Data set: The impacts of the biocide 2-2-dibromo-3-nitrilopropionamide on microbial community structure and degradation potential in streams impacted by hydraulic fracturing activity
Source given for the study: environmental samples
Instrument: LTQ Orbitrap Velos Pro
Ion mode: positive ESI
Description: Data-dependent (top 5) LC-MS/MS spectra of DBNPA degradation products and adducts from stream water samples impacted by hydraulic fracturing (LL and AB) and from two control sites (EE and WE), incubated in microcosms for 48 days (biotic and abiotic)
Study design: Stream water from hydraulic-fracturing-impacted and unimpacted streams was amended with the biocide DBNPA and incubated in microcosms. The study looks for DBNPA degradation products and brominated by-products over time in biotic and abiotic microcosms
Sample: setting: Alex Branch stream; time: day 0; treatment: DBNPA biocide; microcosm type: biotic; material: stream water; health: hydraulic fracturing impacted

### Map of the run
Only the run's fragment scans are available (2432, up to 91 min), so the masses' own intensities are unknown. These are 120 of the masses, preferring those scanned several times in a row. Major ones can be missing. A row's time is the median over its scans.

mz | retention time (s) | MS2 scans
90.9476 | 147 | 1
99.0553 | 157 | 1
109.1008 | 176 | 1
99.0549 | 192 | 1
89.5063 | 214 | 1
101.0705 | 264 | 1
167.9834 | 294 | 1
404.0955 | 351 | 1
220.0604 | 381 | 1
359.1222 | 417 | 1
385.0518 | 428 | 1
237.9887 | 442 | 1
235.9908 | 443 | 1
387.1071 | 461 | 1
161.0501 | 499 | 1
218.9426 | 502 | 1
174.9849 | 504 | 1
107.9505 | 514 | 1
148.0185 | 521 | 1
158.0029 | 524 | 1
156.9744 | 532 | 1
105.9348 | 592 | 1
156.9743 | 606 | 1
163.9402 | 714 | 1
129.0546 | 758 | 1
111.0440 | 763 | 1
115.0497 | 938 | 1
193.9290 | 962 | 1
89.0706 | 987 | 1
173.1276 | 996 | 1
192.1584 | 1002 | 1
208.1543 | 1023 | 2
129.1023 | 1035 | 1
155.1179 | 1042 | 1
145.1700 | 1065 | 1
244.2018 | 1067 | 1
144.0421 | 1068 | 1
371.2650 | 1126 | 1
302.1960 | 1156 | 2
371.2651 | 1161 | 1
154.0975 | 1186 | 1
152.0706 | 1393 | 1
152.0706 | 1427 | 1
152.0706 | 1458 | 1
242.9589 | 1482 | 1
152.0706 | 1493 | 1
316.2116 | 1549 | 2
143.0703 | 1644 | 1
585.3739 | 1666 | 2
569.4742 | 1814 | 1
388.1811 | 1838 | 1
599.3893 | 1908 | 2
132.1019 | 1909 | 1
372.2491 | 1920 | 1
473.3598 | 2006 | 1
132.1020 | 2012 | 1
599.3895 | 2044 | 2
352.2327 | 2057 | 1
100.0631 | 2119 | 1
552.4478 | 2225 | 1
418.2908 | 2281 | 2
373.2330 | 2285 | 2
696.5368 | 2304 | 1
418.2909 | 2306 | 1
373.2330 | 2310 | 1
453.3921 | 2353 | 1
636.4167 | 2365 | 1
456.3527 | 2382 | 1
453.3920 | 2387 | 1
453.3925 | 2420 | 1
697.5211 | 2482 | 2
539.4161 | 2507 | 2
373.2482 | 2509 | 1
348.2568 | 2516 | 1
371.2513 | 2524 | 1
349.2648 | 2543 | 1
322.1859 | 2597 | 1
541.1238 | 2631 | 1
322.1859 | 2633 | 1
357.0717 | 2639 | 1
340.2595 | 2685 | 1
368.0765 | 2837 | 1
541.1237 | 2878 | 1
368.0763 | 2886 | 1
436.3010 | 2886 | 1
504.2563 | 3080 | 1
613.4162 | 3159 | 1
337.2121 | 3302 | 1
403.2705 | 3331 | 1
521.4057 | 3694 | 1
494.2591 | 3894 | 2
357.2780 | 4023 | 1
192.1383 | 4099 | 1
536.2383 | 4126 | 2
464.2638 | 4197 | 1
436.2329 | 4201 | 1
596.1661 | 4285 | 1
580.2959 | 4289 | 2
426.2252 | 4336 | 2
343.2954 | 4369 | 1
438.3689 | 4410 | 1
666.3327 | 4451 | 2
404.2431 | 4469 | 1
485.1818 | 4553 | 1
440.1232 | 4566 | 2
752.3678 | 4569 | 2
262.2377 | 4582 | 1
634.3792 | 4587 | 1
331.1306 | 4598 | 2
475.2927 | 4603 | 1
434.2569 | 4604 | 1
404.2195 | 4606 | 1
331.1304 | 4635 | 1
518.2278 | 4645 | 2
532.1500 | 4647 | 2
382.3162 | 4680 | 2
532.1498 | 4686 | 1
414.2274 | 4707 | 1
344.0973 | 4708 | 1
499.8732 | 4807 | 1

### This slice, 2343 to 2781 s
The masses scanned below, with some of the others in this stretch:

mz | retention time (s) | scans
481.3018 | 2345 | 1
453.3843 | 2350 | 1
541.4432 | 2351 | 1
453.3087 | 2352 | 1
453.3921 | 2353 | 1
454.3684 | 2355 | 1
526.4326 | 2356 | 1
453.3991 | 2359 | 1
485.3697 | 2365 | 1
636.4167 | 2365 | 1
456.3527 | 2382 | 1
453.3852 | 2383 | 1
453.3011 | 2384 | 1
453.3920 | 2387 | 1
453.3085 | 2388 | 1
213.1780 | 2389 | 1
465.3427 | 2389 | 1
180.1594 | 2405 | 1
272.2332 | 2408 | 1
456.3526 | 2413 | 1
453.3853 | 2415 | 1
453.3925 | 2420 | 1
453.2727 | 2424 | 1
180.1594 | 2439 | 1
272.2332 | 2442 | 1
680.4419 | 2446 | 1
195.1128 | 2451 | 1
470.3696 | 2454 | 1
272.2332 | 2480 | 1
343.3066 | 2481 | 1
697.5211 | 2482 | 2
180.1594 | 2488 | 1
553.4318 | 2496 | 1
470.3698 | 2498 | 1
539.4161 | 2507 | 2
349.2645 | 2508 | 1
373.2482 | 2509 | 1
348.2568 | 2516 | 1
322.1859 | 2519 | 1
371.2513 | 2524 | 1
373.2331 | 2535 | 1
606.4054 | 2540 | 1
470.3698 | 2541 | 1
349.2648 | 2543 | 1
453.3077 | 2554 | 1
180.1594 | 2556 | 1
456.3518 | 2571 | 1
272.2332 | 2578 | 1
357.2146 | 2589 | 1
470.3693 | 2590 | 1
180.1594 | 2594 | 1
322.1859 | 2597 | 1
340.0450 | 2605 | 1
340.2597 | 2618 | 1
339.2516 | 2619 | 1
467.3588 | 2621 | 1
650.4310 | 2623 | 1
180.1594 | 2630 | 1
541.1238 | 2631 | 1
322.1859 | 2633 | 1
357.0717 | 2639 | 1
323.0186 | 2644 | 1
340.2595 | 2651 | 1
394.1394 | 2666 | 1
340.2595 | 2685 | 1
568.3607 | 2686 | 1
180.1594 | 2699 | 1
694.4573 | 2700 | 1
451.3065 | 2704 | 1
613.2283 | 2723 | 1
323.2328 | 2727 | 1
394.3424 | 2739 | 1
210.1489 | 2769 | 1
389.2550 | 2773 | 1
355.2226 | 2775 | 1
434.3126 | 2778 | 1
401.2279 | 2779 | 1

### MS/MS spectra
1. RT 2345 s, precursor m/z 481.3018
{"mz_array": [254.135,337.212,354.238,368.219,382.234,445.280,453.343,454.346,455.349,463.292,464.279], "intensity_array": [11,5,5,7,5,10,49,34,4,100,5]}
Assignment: C24H41N4O6+; most likely C24H40N4O6 as [M+H]+. No structure assigned. Estimated probability 0.81.
Peaks:
- 463.292 C24H39N4O5+
- 445.280 C24H37N4O4+
- 382.234 C19H32N3O5+
- 368.219 C18H30N3O5+
- 354.238 C18H32N3O4+
- 337.212 C18H29N2O4+
- 254.135 C8H20N3O6+

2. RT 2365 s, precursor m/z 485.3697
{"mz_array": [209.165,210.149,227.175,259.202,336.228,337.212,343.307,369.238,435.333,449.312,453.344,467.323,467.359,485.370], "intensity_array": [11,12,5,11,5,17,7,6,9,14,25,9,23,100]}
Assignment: C25H49N4O5+; most likely C25H48N4O5 as [M+H]+. No structure assigned. Estimated probability 0.97.
Peaks:
- 485.370 C25H49N4O5+ (precursor)
- 467.359 C25H47N4O4+
- 453.344 C24H45N4O4+
- 435.333 C24H43N4O3+
- 369.238 C19H33N2O5+
- 343.307 C18H39N4O2+
- 336.228 C20H32O4+•
- 259.202 C13H27N2O3+
- 227.175 C12H23N2O2+
- 210.149 C12H20NO2+
- 209.165 C12H21N2O+

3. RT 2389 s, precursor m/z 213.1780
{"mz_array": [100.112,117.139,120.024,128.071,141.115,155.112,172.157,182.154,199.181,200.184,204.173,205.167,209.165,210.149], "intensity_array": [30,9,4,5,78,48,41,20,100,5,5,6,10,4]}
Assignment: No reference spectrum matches. No formula scored well.

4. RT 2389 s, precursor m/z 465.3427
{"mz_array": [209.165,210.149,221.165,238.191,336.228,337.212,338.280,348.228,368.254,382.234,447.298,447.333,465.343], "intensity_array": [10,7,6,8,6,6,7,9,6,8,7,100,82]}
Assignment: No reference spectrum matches. Candidate ion formulas, none certain: C25H45N4O4+ 0.57; C23H50N2O5P+ 0.22. Top candidate: [M+H]+ of C25H44N4O4. Under C25H45N4O4+: fragments: 447.333 C25H43N4O3+, 368.254 C19H34N3O4+, 348.228 C19H30N3O3+, 338.280 C19H36N3O2+, 337.212 C18H29N2O4+, 336.228 C18H30N3O3+, 238.191 C13H24N3O+, 221.165 C13H21N2O+, 210.149 C12H20NO2+, 209.165 C12H21N2O+. Losses from the precursor: H2O to 447.333.

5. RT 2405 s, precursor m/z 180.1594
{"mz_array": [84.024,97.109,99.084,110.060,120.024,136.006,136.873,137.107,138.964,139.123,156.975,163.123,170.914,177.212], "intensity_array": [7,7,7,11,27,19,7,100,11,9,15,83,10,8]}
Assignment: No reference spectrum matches. No formula scored well.

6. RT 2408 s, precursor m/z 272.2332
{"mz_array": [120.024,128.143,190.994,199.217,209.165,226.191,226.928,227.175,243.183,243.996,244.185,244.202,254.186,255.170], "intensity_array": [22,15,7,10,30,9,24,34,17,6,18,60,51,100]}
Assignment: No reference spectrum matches. No formula scored well. Losses from the precursor: C2H4 to 244.202, C2H7N to 227.175. Small ions: 128.143 C8H18N+.

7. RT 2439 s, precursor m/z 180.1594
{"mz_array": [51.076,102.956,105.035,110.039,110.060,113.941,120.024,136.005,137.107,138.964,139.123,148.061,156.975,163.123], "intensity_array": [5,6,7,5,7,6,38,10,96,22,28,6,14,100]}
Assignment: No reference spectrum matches. No formula scored well.

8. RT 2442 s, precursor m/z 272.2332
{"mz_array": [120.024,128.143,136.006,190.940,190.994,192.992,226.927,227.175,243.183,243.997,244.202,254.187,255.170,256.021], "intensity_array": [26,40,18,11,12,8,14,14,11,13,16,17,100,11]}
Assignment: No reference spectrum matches. No formula scored well. Losses from the precursor: C2H4 to 244.202, C2H7N to 227.175. Small ions: 128.143 C8H18N+.

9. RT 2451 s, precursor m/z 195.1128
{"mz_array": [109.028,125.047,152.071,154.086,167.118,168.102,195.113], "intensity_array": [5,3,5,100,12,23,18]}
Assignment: The ion is C10H15N2O2+. Estimated probability 0.99.
Peaks:
- 195.113 C10H15N2O2+ (precursor)
- 168.102 C9H14NO2+
- 167.118 C9H15N2O+
- 154.086 C8H12NO2+
- 152.071 C8H10NO2+
- 109.028 C6H5O2+

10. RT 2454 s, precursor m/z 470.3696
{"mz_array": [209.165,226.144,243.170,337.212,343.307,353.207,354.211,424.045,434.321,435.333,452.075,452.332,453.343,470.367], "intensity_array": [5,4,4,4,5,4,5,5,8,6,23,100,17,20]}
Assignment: The ion is C24H48N5O4+. This scan alone may not settle the call.

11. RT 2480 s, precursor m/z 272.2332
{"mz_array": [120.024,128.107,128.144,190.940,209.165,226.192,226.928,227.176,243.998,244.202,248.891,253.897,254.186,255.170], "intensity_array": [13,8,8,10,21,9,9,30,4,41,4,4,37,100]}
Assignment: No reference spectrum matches. No formula scored well. Losses from the precursor: C2H4 to 244.202, C2H7N to 227.176. Small ions: 128.144 C8H18N+.

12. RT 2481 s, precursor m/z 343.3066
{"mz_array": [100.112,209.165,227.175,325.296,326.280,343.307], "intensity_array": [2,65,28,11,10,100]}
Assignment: The ion is C18H39N4O2+.

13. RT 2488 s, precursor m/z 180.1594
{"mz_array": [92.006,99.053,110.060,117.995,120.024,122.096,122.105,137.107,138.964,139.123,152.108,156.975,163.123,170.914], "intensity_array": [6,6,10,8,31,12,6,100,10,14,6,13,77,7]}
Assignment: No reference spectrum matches. No formula scored well.

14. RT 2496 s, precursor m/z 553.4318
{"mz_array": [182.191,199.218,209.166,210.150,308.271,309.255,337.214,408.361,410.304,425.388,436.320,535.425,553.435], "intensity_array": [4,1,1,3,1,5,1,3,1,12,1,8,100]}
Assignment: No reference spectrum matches. Candidate ion formulas, none certain: C30H57N4O5+ 0.14.

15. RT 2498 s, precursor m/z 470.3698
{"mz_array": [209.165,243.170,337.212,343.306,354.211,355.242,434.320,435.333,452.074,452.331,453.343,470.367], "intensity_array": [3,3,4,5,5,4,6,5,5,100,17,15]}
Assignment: Tentative composition C24H48N5O4+. Another ion of the same compound would help confirm this.

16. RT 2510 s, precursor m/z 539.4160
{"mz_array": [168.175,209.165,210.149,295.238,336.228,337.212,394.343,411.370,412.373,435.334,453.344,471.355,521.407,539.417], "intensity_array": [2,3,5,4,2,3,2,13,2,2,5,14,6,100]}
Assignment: C29H55N4O5+; most likely C29H54N4O5 as [M+H]+. No structure assigned. Estimated probability 0.92.
Peaks:
- 539.417 C29H55N4O5+ (precursor)
- 521.407 C29H53N4O4+
- 471.355 C24H47N4O5+
- 453.344 C24H45N4O4+
- 435.334 C24H43N4O3+
- 411.370 C23H47N4O2+
- 394.343 C23H44N3O2+
- 337.212 C18H29N2O4+
- 336.228 C18H30N3O3+
- 295.238 C17H31N2O2+
- 210.149 C12H20NO2+
- 209.165 C12H21N2O+
- 168.175 C11H22N+

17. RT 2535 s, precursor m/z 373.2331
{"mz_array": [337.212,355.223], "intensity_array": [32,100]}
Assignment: C18H33N2O6+; most likely C18H32N2O6 as [M+H]+. No structure assigned. Estimated probability 0.99.
Peaks:
- 355.223 C18H31N2O5+
- 337.212 C18H29N2O4+
Candidates for C18H32N2O6 [M+H]+, with the chance of each:
- O=C(O)CCCCC(=O)NCCCCCCNC(=O)CCCCC(=O)O, p=23%
- O=C(O)CCCCCNC(=O)CCCCCNC(=O)CCCCC(=O)O (in silico), p=13%
- other, p=64%

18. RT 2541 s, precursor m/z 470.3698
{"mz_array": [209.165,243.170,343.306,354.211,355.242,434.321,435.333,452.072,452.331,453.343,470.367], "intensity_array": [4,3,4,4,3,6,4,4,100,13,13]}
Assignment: Tentative composition C24H48N5O4+. Another ion of the same compound would help confirm this.

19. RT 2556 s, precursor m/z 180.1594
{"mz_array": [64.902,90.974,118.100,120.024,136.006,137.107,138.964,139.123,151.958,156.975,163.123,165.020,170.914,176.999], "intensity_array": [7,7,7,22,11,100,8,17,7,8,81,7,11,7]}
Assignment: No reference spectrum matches. No formula scored well.

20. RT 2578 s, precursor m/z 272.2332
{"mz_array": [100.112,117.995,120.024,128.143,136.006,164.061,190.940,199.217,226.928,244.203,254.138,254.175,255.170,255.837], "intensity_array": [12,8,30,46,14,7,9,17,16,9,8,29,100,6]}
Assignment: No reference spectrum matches. No formula scored well. Small ions: 128.143 C8H18N+, 100.112 C6H14N+.

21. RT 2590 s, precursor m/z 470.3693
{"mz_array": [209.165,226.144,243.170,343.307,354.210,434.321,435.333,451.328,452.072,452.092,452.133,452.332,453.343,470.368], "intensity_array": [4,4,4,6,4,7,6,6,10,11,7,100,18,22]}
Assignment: Tentative composition C24H48N5O4+. Another ion of the same compound would help confirm this.

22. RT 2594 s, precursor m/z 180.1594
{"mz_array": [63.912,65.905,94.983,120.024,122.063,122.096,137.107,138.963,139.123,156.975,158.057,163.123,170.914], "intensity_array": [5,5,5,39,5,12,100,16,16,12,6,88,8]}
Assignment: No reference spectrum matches. No formula scored well.

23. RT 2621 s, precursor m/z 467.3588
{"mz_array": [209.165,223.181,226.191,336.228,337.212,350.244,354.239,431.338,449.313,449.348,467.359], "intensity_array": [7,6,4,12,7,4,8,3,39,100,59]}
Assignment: C25H47N4O4+; most likely C25H46N4O4 as [M+H]+. No structure assigned. Estimated probability 0.94.
Peaks:
- 467.359 C25H47N4O4+ (precursor)
- 449.348 C25H45N4O3+
- 354.239 C18H32N3O4+
- 350.244 C19H32N3O3+
- 337.212 C18H29N2O4+
- 336.228 C18H30N3O3+
- 223.181 C13H23N2O+
- 209.165 C12H21N2O+
Candidates for C25H46N4O4 [M+H]+, with the chance of each:
- O=C1CCCCCC(=O)NCCCCCCNC(=O)CCCCC(=O)NCCCCCCN1 (in silico), p=7%
- O=C1CCCCC(=O)NCCCCCCNC(=O)CCCCC(=O)NCCCCCCCN1 (in silico), p=3%
- other, p=90%

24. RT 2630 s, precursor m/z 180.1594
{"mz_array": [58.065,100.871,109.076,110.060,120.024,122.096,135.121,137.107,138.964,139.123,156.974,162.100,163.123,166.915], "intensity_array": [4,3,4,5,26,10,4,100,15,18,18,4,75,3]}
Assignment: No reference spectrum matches. No formula scored well.

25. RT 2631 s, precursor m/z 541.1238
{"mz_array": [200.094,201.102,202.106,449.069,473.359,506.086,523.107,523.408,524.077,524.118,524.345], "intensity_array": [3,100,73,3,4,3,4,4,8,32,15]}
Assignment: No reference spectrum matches. Candidate ion formulas, none certain: C21H25N4O11S+ 0.09.

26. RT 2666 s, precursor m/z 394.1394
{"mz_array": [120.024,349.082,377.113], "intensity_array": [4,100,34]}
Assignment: C21H20N3O5+; most likely C21H19N3O5 as [M+H]+. No structure assigned. Estimated probability 0.72.
Peaks:
- 377.113 C21H17N2O5+
- 349.082 C19H13N2O5+

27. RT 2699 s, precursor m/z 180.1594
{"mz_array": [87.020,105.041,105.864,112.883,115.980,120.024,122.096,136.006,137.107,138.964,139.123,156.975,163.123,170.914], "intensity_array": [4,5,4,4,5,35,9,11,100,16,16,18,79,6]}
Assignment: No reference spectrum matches. No formula scored well.

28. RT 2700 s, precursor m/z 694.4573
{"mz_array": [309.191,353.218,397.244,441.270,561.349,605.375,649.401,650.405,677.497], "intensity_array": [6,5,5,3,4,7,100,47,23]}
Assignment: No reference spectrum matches. Candidate ion formulas, none certain: C35H70NO8P2+ 0.09. Losses from the precursor: C2H7N to 649.401.

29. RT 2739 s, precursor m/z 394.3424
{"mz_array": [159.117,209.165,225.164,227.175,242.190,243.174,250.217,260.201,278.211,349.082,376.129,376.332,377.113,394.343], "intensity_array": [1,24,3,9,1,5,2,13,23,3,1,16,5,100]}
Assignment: Tentative composition C23H44N3O2+. Estimated probability 0.65.
Peaks:
- 394.343 C23H44N3O2+ (precursor)
- 376.332 C23H42N3O+
- 278.211 C17H28NO2+
- 250.217 C16H28NO+
- 227.175 C12H23N2O2+
- 209.165 C12H21N2O+
- 159.117 C12H15+

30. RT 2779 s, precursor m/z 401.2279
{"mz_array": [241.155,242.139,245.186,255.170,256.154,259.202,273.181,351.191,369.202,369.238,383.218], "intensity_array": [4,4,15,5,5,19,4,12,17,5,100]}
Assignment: C19H33N2O7+; most likely C19H32N2O7 as [M+H]+. No structure assigned. Estimated probability 0.94.
Peaks:
- 383.218 C19H31N2O6+
- 369.202 C18H29N2O6+
- 351.191 C18H27N2O5+
- 259.202 C13H27N2O3+
- 256.154 C13H22NO4+
- 255.170 C13H23N2O3+
- 245.186 C12H25N2O3+
- 242.139 C12H20NO4+

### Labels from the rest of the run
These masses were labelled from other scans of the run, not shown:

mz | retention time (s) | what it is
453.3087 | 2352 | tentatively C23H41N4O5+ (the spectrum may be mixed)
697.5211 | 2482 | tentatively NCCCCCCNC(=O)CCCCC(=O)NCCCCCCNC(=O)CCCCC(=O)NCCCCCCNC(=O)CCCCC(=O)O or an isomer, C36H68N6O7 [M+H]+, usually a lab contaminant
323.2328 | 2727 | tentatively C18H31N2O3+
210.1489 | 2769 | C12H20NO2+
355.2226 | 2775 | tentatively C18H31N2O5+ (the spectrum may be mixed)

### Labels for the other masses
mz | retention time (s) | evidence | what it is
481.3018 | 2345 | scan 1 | probably C24H40N4O6 [M+H]+
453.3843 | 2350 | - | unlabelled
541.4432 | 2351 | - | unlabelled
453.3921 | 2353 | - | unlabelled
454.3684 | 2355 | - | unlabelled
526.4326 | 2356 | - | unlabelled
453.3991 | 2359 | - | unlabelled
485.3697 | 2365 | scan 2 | probably C25H48N4O5 [M+H]+
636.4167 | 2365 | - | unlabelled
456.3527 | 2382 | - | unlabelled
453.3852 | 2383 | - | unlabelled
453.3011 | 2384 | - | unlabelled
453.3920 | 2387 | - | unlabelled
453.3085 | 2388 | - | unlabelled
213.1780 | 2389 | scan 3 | unlabelled
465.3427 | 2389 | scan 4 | unlabelled
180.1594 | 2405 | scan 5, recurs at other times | unlabelled (perhaps background, or a peak's tail)
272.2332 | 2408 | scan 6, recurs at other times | unlabelled (perhaps background, or a peak's tail)
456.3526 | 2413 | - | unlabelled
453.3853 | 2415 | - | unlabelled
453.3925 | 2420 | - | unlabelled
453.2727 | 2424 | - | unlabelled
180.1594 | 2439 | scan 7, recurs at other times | unlabelled (perhaps background, or a peak's tail)
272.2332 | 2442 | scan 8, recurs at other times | unlabelled (perhaps background, or a peak's tail)
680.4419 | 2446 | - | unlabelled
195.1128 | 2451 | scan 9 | C10H15N2O2+
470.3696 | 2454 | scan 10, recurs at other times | probably C24H48N5O4+ (perhaps background, or a peak's tail)
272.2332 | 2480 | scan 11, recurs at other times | unlabelled (perhaps background, or a peak's tail)
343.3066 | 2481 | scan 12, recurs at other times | probably C18H39N4O2+ (perhaps background, or a peak's tail)
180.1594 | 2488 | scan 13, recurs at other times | unlabelled (perhaps background, or a peak's tail)
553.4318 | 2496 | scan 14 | unlabelled
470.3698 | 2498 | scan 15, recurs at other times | tentatively C24H48N5O4+ (perhaps background, or a peak's tail)
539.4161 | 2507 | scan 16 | probably C29H54N4O5 [M+H]+
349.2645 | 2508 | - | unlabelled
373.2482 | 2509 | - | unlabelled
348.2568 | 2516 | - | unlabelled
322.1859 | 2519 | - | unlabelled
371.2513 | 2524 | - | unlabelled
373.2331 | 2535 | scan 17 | probably C18H32N2O6 [M+H]+
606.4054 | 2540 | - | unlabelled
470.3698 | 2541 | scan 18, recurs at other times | tentatively C24H48N5O4+ (perhaps background, or a peak's tail)
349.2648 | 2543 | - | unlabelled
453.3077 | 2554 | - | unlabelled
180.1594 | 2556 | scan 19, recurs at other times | unlabelled (perhaps background, or a peak's tail)
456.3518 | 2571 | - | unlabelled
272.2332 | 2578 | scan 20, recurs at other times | unlabelled (perhaps background, or a peak's tail)
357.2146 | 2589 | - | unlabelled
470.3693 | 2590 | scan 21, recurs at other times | tentatively C24H48N5O4+ (perhaps background, or a peak's tail)
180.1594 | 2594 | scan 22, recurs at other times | unlabelled (perhaps background, or a peak's tail)
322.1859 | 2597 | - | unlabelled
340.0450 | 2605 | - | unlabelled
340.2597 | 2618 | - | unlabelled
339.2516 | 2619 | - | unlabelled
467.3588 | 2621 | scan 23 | probably C25H46N4O4 [M+H]+
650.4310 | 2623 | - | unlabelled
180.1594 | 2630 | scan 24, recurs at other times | unlabelled (perhaps background, or a peak's tail)
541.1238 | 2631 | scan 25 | unlabelled
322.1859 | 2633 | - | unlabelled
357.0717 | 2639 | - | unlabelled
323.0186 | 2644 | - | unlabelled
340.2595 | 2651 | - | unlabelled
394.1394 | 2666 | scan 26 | probably C21H19N3O5 [M+H]+
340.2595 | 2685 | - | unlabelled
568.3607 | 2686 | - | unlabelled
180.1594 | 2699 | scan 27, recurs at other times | unlabelled (perhaps background, or a peak's tail)
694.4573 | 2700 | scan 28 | unlabelled
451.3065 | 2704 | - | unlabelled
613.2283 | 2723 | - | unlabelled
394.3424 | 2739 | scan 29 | tentatively C23H44N3O2+
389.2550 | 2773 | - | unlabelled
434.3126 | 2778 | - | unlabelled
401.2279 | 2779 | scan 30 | probably C19H32N2O7 [M+H]+